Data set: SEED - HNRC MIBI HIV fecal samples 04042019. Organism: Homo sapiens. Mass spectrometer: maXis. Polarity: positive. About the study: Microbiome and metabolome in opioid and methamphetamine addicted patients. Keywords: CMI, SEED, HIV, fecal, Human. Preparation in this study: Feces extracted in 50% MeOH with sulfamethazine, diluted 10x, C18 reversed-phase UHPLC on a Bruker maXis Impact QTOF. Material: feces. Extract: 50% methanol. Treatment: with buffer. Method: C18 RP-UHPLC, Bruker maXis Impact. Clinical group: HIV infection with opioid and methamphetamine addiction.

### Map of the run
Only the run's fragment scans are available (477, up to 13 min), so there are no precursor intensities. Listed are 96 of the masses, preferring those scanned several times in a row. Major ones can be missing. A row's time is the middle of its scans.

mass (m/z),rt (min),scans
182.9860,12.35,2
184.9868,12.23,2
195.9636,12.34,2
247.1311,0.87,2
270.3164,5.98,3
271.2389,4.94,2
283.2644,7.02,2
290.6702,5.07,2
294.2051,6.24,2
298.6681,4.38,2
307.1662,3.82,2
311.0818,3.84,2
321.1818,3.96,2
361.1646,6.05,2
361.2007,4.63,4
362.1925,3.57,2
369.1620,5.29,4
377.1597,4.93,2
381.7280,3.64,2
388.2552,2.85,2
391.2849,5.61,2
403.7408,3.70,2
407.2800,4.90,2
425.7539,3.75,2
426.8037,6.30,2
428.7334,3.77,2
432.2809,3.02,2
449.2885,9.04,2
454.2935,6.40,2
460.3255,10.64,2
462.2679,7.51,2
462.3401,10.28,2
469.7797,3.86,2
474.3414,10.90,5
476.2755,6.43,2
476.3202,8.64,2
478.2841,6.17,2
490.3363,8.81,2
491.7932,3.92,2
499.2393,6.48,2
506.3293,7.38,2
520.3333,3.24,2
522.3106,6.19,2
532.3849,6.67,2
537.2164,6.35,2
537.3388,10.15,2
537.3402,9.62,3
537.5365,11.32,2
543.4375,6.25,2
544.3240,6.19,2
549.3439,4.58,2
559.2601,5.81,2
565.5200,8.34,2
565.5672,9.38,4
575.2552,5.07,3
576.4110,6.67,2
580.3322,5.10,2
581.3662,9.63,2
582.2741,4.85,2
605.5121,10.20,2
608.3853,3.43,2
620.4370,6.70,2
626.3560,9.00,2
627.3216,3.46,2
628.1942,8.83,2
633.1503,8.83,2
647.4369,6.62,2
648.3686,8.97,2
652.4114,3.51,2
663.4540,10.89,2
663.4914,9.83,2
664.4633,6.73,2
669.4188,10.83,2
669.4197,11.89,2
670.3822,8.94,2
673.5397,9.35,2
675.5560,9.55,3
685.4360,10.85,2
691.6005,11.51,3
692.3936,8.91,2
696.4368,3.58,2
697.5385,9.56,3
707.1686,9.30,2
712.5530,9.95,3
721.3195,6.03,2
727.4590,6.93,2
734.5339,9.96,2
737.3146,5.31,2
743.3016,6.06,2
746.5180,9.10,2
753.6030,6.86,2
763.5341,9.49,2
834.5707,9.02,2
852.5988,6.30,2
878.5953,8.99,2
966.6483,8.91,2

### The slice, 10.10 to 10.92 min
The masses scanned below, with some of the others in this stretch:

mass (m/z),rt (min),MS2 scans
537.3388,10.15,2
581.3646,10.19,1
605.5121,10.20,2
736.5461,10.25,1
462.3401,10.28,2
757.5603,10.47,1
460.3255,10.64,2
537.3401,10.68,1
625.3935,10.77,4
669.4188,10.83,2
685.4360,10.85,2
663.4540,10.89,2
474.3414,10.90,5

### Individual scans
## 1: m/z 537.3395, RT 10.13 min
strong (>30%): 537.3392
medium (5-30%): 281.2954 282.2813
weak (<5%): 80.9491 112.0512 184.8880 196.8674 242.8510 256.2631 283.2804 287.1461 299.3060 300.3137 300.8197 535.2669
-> Ion formula probably C28H50NaO8+. This ion alone may not settle the call.

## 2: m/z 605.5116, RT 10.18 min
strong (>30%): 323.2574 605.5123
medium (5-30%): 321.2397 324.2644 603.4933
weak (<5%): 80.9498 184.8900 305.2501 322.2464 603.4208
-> Ion C36H70NaO5+, likely [M+Na]+ of C36H70O5; structure open. This ion alone may not settle the call. (p = 0.86).
Fragment ions: 605.5123 = C36H70NaO5+ precursor | 323.2574 = C18H36NaO3+ | 305.2501 = C20H33O2+

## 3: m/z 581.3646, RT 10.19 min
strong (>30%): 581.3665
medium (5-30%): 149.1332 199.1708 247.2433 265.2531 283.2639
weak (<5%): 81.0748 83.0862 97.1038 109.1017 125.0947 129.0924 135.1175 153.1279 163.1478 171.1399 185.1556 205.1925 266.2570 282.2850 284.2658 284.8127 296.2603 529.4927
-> Small ions: 149.1332 C11H17+, 135.1175 C10H15+, 109.1017 C8H13+, 83.0862 C6H11+.

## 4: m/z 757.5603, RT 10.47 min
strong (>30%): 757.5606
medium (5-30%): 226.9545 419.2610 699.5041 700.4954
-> Ion formula probably C44H78NaO8+. This ion alone may not settle the call.

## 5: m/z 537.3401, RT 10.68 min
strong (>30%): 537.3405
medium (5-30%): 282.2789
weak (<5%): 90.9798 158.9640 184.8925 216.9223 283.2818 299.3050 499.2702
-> Ion formula probably C28H50NaO8+. This ion alone may not settle the call.

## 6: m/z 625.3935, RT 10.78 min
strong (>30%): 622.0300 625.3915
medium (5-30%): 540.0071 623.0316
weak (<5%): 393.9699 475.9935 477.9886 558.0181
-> Ion formula C32H58NaO10+; adduct and structure open. This ion alone may not settle the call. Some main peaks are unassigned, so the spectrum may be mixed.

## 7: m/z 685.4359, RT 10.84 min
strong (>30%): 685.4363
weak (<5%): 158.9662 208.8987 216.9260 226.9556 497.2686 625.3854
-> Ion formula C42H63NaO4P+; adduct and structure open. This ion alone may not settle the call.

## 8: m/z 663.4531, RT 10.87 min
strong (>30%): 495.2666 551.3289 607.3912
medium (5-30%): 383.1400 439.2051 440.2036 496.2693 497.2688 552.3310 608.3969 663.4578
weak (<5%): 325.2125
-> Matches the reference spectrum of Tris(2,4-di-tert-butylphenyl)phosphate. Formula C42H63O4P, ion [M+H]+, structure CC(C)(C)c1ccc(OP(=O)(Oc2ccc(C(C)(C)C)cc2C(C)(C)C)Oc2ccc(C(C)(C)C)cc2C(C)(C)C)c(C(C)(C)C)c1.
Fragment ions: 663.4578 = C42H64O4P+ precursor | 607.3912 = C38H56O4P+ | 551.3289 = C34H48O4P+ | 495.2666 = C30H40O4P+ | 439.2051 = C26H32O4P+

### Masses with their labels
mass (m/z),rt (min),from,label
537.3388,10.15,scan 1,tentatively C28H50NaO8+
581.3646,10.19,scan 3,unknown
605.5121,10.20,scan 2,probably C36H70O5 [M+Na]+
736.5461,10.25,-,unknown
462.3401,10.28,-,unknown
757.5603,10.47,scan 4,tentatively C44H78NaO8+
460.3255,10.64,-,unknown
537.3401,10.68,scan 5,tentatively C28H50NaO8+
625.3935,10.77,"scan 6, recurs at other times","probably C32H58NaO10+ (the spectrum may be mixed) (perhaps background, or a peak's tail)"
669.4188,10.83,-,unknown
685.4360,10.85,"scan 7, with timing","probably [M+Na]+ of the molecule that gives 663.4540 (putatively Tris(2,4-di-tert-butylphenyl)phosphate), usually a lab contaminant"
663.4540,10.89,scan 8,"putatively Tris(2,4-di-tert-butylphenyl)phosphate, C42H63O4P [M+H]+, usually a lab contaminant"
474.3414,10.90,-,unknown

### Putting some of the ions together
- At 10.89 min, 2 masses probably come from one molecule, putatively Tris(2,4-di-tert-butylphenyl)phosphate (C42H63O4P), usually a lab contaminant: 663.4540 [M+H]+ and 685.4360 [M+Na]+.